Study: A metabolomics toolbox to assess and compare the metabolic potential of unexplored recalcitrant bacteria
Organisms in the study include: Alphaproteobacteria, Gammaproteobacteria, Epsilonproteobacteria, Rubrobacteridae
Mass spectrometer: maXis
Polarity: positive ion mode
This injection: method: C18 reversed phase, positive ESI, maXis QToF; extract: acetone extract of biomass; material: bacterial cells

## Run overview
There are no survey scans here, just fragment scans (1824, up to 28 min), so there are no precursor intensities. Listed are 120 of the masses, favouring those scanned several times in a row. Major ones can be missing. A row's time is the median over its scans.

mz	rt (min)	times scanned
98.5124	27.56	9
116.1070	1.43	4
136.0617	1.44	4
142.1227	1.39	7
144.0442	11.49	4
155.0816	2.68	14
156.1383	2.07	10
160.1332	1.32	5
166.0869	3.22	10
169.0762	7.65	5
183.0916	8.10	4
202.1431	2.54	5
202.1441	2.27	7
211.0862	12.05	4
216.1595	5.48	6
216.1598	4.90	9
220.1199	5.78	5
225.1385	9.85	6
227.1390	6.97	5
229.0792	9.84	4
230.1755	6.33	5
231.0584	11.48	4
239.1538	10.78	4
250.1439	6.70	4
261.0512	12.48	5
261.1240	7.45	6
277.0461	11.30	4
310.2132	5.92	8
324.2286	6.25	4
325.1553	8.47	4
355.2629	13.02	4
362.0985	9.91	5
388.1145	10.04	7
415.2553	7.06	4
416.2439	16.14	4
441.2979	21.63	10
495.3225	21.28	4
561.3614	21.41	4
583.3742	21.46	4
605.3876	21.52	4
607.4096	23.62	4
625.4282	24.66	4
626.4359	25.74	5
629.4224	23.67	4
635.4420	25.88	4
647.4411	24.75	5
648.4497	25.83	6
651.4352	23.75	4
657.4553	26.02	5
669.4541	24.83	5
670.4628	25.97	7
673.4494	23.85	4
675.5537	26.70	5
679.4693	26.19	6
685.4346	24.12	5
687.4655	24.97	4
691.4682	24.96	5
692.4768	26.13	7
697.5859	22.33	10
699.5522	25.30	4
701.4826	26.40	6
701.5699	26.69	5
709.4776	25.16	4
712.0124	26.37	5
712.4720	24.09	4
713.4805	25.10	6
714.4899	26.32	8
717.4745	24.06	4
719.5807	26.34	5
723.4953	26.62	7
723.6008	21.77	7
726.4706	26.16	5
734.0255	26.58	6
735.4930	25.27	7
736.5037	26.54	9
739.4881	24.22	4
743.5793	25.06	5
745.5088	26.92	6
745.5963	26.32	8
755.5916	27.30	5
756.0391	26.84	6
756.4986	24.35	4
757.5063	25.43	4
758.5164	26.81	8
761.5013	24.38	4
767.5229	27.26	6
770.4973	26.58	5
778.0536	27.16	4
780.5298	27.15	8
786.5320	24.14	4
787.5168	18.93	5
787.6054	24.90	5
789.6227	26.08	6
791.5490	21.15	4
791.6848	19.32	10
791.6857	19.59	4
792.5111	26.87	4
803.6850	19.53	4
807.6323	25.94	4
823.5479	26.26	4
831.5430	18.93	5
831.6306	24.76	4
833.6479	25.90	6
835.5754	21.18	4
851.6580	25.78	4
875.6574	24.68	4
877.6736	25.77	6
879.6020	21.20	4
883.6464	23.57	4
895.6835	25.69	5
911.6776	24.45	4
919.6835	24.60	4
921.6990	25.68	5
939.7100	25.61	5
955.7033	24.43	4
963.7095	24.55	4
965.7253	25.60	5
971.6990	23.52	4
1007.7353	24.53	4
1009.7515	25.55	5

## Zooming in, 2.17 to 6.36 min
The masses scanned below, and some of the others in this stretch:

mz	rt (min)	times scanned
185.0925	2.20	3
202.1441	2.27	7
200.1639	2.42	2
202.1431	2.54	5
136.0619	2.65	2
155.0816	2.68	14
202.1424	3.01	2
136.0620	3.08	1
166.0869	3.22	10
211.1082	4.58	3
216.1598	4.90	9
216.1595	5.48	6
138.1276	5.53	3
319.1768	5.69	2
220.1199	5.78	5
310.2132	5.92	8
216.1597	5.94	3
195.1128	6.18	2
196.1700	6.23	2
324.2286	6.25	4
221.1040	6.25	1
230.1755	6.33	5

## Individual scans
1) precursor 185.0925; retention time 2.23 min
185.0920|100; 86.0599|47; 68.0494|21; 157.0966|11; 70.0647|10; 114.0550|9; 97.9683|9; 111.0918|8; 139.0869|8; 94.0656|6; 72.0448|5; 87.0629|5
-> Ion C8H13N2O3+, likely [M+H]+ of C8H12N2O3; structure open. (p = 0.87). Likely class: Carboxylic acids and derivatives.
Assigned peaks:
  185.0920 C8H13N2O3+ (precursor)
  157.0966 C7H13N2O2+ (loss of CO)
  139.0869 C7H11N2O+ (loss of CH2O2)
  114.0550 C5H8NO2+ (loss of C3H5NO)
  111.0918 C6H11N2+ (loss of C2H2O3)
  94.0656 C6H8N+ (loss of C2H5NO3)
  86.0599 C4H8NO+ (loss of C4H5NO2)
  72.0448 C3H6NO+
  70.0647 C4H8N+
  68.0494 C4H6N+
Chance of each structure for C8H12N2O3 [M+H]+:
  S,R,R-cyclo(Ala, OHPro), CC1N=C(O)C2CC(O)CN2C1=O (47%)
  CN1CC(=O)N2CC(O)CC2C1=O (8%)
  CC1NC(=O)C2C(O)CCN2C1=O (in silico) (3%)
  other (42%)

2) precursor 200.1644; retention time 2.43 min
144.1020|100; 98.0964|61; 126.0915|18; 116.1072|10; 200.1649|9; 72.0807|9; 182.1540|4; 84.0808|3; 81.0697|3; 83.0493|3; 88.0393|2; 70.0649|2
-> Composition C11H22NO2+; not identified further. (p = 0.99).
Assigned peaks:
  200.1649 C11H22NO2+ (precursor)
  182.1540 C11H20NO+ (loss of H2O)
  144.1020 C7H14NO2+ (loss of C4H8)
  126.0915 C7H12NO+ (loss of C4H10O)
  116.1072 C6H14NO+ (loss of C5H8O)
  98.0964 C6H12N+
  72.0807 C4H10N+

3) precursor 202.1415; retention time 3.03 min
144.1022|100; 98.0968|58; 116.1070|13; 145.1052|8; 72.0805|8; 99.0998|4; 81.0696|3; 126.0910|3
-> Low-mass fragments fit 144.1022 C7H14NO2+, 72.0805 C4H10N+. No formula scored well. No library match.

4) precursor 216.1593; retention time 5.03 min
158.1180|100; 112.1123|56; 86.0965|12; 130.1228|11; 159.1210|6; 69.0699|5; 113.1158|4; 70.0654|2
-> Ion C11H22NO3+, likely [M+H]+ of C11H21NO3; structure open. (p = 0.99). Likely class: Carboxylic acids and derivatives.
Assigned peaks:
  158.1180 C8H16NO2+ (loss of C3H6O)
  130.1228 C7H16NO+ (loss of C4H6O2)
  112.1123 C7H14N+
  86.0965 C5H12N+
  69.0699 C5H9+
Chance of each structure for C11H21NO3 [M+H]+:
  CCC(C)C(NC(C)CC(C)=O)C(=O)O (38%)
  CC(=O)CC(C)NC(CC(C)C)C(=O)O (3%)
  other (59%)

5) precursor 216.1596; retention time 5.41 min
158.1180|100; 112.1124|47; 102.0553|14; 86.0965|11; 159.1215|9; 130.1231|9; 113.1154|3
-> Ion C11H22NO3+, likely [M+H]+ of C11H21NO3; structure open. (p = 0.99).
Assigned peaks:
  158.1180 C8H16NO2+ (loss of C3H6O)
  130.1231 C7H16NO+ (loss of C4H6O2)
  112.1124 C7H14N+
  102.0553 C4H8NO2+
  86.0965 C5H12N+
Chance of each structure for C11H21NO3 [M+H]+:
  CCC(C)C(NC(C)CC(C)=O)C(=O)O (38%)
  CC(=O)CC(C)NC(CC(C)C)C(=O)O (3%)
  other (59%)

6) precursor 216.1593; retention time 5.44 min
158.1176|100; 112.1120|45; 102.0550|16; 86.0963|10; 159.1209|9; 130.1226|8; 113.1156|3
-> Ion C11H22NO3+, likely [M+H]+ of C11H21NO3; structure open. (p = 0.99).
Assigned peaks:
  158.1176 C8H16NO2+ (loss of C3H6O)
  130.1226 C7H16NO+ (loss of C4H6O2)
  112.1120 C7H14N+
  102.0550 C4H8NO2+
  86.0963 C5H12N+
Chance of each structure for C11H21NO3 [M+H]+:
  CCC(C)C(NC(C)CC(C)=O)C(=O)O (38%)
  CC(=O)CC(C)NC(CC(C)C)C(=O)O (3%)
  other (59%)

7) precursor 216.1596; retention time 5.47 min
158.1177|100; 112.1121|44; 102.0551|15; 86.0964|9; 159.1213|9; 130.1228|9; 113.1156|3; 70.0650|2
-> Ion C11H22NO3+, likely [M+H]+ of C11H21NO3; structure open. (p = 0.99). Likely class: Carboxylic acids and derivatives.
Assigned peaks:
  158.1177 C8H16NO2+ (loss of C3H6O)
  130.1228 C7H16NO+ (loss of C4H6O2)
  112.1121 C7H14N+
  102.0551 C4H8NO2+
  86.0964 C5H12N+
Chance of each structure for C11H21NO3 [M+H]+:
  CCC(C)C(NC(C)CC(C)=O)C(=O)O (38%)
  CC(=O)CC(C)NC(CC(C)C)C(=O)O (3%)
  other (59%)

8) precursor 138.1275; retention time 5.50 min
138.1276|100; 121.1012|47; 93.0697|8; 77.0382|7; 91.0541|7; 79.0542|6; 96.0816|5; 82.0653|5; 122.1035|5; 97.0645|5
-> Ion C9H16N+, likely [M+H]+ of C9H15N; structure open. (p = 0.95).
Assigned peaks:
  138.1276 C9H16N+ (precursor)
  121.1012 C9H13+ (loss of NH3)
  96.0816 C6H10N+ (loss of C3H6)
  93.0697 C7H9+ (loss of C2H7N)
  82.0653 C5H8N+ (loss of C4H8)
  79.0542 C6H7+ (loss of C3H9N)

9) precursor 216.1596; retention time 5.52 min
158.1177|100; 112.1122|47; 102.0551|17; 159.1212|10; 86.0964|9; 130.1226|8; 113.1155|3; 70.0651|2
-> Ion C11H22NO3+, likely [M+H]+ of C11H21NO3; structure open. (p = 0.99).
Assigned peaks:
  158.1177 C8H16NO2+ (loss of C3H6O)
  130.1226 C7H16NO+ (loss of C4H6O2)
  112.1122 C7H14N+
  102.0551 C4H8NO2+
  86.0964 C5H12N+
Chance of each structure for C11H21NO3 [M+H]+:
  CCC(C)C(NC(C)CC(C)=O)C(=O)O (38%)
  CC(=O)CC(C)NC(CC(C)C)C(=O)O (3%)
  other (59%)

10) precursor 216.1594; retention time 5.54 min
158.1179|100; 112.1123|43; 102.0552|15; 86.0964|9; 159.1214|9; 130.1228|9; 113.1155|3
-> Ion C11H22NO3+, likely [M+H]+ of C11H21NO3; structure open. (p = 0.99).
Assigned peaks:
  158.1179 C8H16NO2+ (loss of C3H6O)
  130.1228 C7H16NO+ (loss of C4H6O2)
  112.1123 C7H14N+
  102.0552 C4H8NO2+
  86.0964 C5H12N+
Chance of each structure for C11H21NO3 [M+H]+:
  CCC(C)C(NC(C)CC(C)=O)C(=O)O (38%)
  CC(=O)CC(C)NC(CC(C)C)C(=O)O (3%)
  other (59%)

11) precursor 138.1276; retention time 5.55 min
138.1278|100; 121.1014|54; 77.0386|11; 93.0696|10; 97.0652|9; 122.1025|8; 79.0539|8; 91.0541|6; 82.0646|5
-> Composition C9H16N+; not identified further. (p = 1.00).
Assigned peaks:
  138.1278 C9H16N+ (precursor)
  121.1014 C9H13+ (loss of NH3)
  93.0696 C7H9+ (loss of C2H7N)
  82.0646 C5H8N+ (loss of C4H8)
  79.0539 C6H7+ (loss of C3H9N)

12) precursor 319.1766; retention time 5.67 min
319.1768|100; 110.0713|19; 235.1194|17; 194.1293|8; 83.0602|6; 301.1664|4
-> Best formula C16H22N4O3 as [M+H]+; not identified further.
Assigned peaks:
  319.1768 C16H23N4O3+ (precursor)
  301.1664 C16H21N4O2+ (loss of H2O)
  235.1194 C11H15N4O2+ (loss of C5H8O)
  194.1293 C10H16N3O+
  110.0713 C5H8N3+
  83.0602 C4H7N2+

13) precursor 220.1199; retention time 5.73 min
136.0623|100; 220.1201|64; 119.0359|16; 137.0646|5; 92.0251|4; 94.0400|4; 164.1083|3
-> Ion C10H14N5O+, likely [M+H]+ of C10H13N5O; structure open. (p = 0.99). Likely class: Imidazopyrimidines.
Assigned peaks:
  220.1201 C10H14N5O+ (precursor)
  136.0623 C5H6N5+ (loss of C5H8O)
  119.0359 C5H3N4+
Chance of each structure for C10H13N5O [M+H]+:
  Zeatin, CC(=CCNc1nc[nH]c2ncnc1-2)CO (10%)
  3-(6-aminopurin-9-yl)cyclopentan-1-ol, Nc1ncnc2c1ncn2C1CCC(O)C1 (5%)
  other (85%)

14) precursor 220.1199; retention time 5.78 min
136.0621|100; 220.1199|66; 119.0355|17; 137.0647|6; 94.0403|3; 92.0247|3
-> Ion C10H14N5O+, likely [M+H]+ of C10H13N5O; structure open. (p = 0.99). Likely class: Imidazopyrimidines.
Assigned peaks:
  220.1199 C10H14N5O+ (precursor)
  136.0621 C5H6N5+ (loss of C5H8O)
  119.0355 C5H3N4+
Chance of each structure for C10H13N5O [M+H]+:
  Zeatin, CC(=CCNc1nc[nH]c2ncnc1-2)CO (10%)
  3-(6-aminopurin-9-yl)cyclopentan-1-ol, Nc1ncnc2c1ncn2C1CCC(O)C1 (5%)
  other (85%)

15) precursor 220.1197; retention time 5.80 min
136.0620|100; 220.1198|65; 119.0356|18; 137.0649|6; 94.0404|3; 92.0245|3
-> Ion C10H14N5O+, likely [M+H]+ of C10H13N5O; structure open. (p = 0.99). Likely class: Imidazopyrimidines.
Assigned peaks:
  220.1198 C10H14N5O+ (precursor)
  136.0620 C5H6N5+ (loss of C5H8O)
  119.0356 C5H3N4+
Chance of each structure for C10H13N5O [M+H]+:
  Zeatin, CC(=CCNc1nc[nH]c2ncnc1-2)CO (10%)
  3-(6-aminopurin-9-yl)cyclopentan-1-ol, Nc1ncnc2c1ncn2C1CCC(O)C1 (5%)
  other (85%)

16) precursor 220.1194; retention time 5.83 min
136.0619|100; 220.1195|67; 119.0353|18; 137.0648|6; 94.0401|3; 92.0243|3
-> Composition C10H14N5O+; not identified further. (p = 1.00). Likely class: Imidazopyrimidines.
Assigned peaks:
  220.1195 C10H14N5O+ (precursor)
  136.0619 C5H6N5+ (loss of C5H8O)
  119.0353 C5H3N4+

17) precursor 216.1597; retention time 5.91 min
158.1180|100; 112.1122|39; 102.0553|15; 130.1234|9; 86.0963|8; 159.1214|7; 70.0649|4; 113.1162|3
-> Ion C11H22NO3+, likely [M+H]+ of C11H21NO3; structure open. (p = 0.99). Likely class: Carboxylic acids and derivatives.
Assigned peaks:
  158.1180 C8H16NO2+ (loss of C3H6O)
  130.1234 C7H16NO+ (loss of C4H6O2)
  112.1122 C7H14N+
  102.0553 C4H8NO2+
  86.0963 C5H12N+
Chance of each structure for C11H21NO3 [M+H]+:
  CCC(C)C(NC(C)CC(C)=O)C(=O)O (38%)
  CC(=O)CC(C)NC(CC(C)C)C(=O)O (3%)
  other (59%)

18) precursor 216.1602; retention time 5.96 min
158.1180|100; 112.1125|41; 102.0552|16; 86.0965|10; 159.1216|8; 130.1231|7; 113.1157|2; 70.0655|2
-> Ion C11H22NO3+, likely [M+H]+ of C11H21NO3; structure open. (p = 0.99). Likely class: Carboxylic acids and derivatives.
Assigned peaks:
  158.1180 C8H16NO2+ (loss of C3H6O)
  130.1231 C7H16NO+ (loss of C4H6O2)
  112.1125 C7H14N+
  102.0552 C4H8NO2+
  86.0965 C5H12N+
Chance of each structure for C11H21NO3 [M+H]+:
  CCC(C)C(NC(C)CC(C)=O)C(=O)O (38%)
  CC(=O)CC(C)NC(CC(C)C)C(=O)O (3%)
  other (59%)

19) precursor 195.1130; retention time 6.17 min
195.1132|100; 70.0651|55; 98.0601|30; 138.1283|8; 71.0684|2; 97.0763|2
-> Composition C10H15N2O2+; not identified further. (p = 1.00).
Assigned peaks:
  195.1132 C10H15N2O2+ (precursor)
  98.0601 C5H8NO+ (loss of C5H7NO)
  70.0651 C4H8N+

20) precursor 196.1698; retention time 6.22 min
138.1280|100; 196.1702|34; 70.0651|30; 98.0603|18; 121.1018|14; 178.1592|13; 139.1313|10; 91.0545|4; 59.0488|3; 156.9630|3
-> Composition C12H22NO+; not identified further. (p = 1.00).
Assigned peaks:
  196.1702 C12H22NO+ (precursor)
  178.1592 C12H20N+ (loss of H2O)
  138.1280 C9H16N+ (loss of C3H6O)
  121.1018 C9H13+ (loss of C3H9NO)
  98.0603 C5H8NO+ (loss of C7H14)
  91.0545 C7H7+
  70.0651 C4H8N+

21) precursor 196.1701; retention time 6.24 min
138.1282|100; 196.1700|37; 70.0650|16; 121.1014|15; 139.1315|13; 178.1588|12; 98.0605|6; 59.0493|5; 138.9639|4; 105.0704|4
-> Composition C12H22NO+; not identified further. (p = 1.00).
Assigned peaks:
  196.1700 C12H22NO+ (precursor)
  178.1588 C12H20N+ (loss of H2O)
  138.1282 C9H16N+ (loss of C3H6O)
  121.1014 C9H13+ (loss of C3H9NO)
  98.0605 C5H8NO+ (loss of C7H14)
  70.0650 C4H8N+
  59.0493 C3H7O+

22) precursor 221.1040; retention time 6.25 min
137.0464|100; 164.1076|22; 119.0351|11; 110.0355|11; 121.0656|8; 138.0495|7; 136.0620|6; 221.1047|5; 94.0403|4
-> Ion C10H13N4O2+, likely [M+H]+ of C10H12N4O2; structure open. (p = 0.94). Likely class: Imidazopyrimidines.
Assigned peaks:
  221.1047 C10H13N4O2+ (precursor)
  137.0464 C5H5N4O+ (loss of C5H8O)
  121.0656 C8H9O+
  119.0351 C5H3N4+
  110.0355 C4H4N3O+
Chance of each structure for C10H12N4O2 [M+H]+:
  2-(6-oxo-1H-purin-9-yl)pentanal, CCCC(C=O)n1cnc2c(=O)[nH]cnc21 (28%)
  9-[(E)-4-hydroxy-3-methylbut-2-enyl]-1H-purin-6-one, CC(=CCn1cnc2c(=O)[nH]cnc21)CO (13%)
  2-(6-oxo-1H-purin-7-yl)pentanal, CCCC(C=O)n1cnc2nc[nH]c(=O)c21 (9%)
  9-(4-oxopentan-2-yl)-1H-purin-6-one, CC(=O)CC(C)n1cnc2c(=O)[nH]cnc21 (7%)
  7-(4-oxopentan-2-yl)-1H-purin-6-one, CC(=O)CC(C)n1cnc2nc[nH]c(=O)c21 (5%)
  other (38%)

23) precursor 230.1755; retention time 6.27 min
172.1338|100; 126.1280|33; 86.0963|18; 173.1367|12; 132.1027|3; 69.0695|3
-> Ion C12H24NO3+, likely [M+H]+ of C12H23NO3; structure open. (p = 0.95).
Assigned peaks:
  172.1338 C9H18NO2+ (loss of C3H6O)
  126.1280 C8H16N+
  86.0963 C5H12N+
Chance of each structure for C12H23NO3 [M+H]+:
  4-methyl-2-[(2-methyl-4-oxopentan-2-yl)amino]pentanoic acid, CC(=O)CC(C)(C)NC(CC(C)C)C(=O)O (8%)
  CCC(C)C(NC(C)(C)CC(C)=O)C(=O)O (in silico) (5%)
  other (87%)

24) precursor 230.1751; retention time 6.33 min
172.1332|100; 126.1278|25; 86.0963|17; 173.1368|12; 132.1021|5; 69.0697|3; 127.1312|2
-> Ion C12H24NO3+, likely [M+H]+ of C12H23NO3; structure open. (p = 0.95).
Assigned peaks:
  172.1332 C9H18NO2+ (loss of C3H6O)
  132.1021 C6H14NO2+ (loss of C6H10O)
  126.1278 C8H16N+
  86.0963 C5H12N+
Chance of each structure for C12H23NO3 [M+H]+:
  4-methyl-2-[(2-methyl-4-oxopentan-2-yl)amino]pentanoic acid, CC(=O)CC(C)(C)NC(CC(C)C)C(=O)O (8%)
  CCC(C)C(NC(C)(C)CC(C)=O)C(=O)O (in silico) (5%)
  other (87%)

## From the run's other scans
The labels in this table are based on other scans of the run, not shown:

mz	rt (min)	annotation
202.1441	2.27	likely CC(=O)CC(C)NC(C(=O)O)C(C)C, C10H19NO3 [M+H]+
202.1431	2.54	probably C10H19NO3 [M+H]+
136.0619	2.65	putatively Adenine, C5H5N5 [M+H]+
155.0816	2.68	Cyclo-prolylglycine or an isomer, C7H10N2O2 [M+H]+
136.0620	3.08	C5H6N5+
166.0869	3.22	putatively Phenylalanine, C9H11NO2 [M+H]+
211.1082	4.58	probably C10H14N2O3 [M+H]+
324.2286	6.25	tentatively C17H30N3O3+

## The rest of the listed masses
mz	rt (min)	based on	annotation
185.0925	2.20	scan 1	probably C8H12N2O3 [M+H]+
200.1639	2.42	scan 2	C11H22NO2+
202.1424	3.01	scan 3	unknown
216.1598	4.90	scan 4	probably C11H21NO3 [M+H]+
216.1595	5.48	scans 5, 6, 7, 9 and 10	probably C11H21NO3 [M+H]+
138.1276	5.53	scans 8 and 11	probably C9H15N [M+H]+
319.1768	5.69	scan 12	probably C16H22N4O3 [M+H]+
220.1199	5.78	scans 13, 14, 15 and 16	probably C10H13N5O [M+H]+
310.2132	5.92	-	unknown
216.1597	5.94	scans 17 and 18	probably C11H21NO3 [M+H]+
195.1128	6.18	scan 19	C10H15N2O2+
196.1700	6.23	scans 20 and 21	C12H22NO+
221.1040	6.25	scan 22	probably C10H12N4O2 [M+H]+
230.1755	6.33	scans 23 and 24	probably C12H23NO3 [M+H]+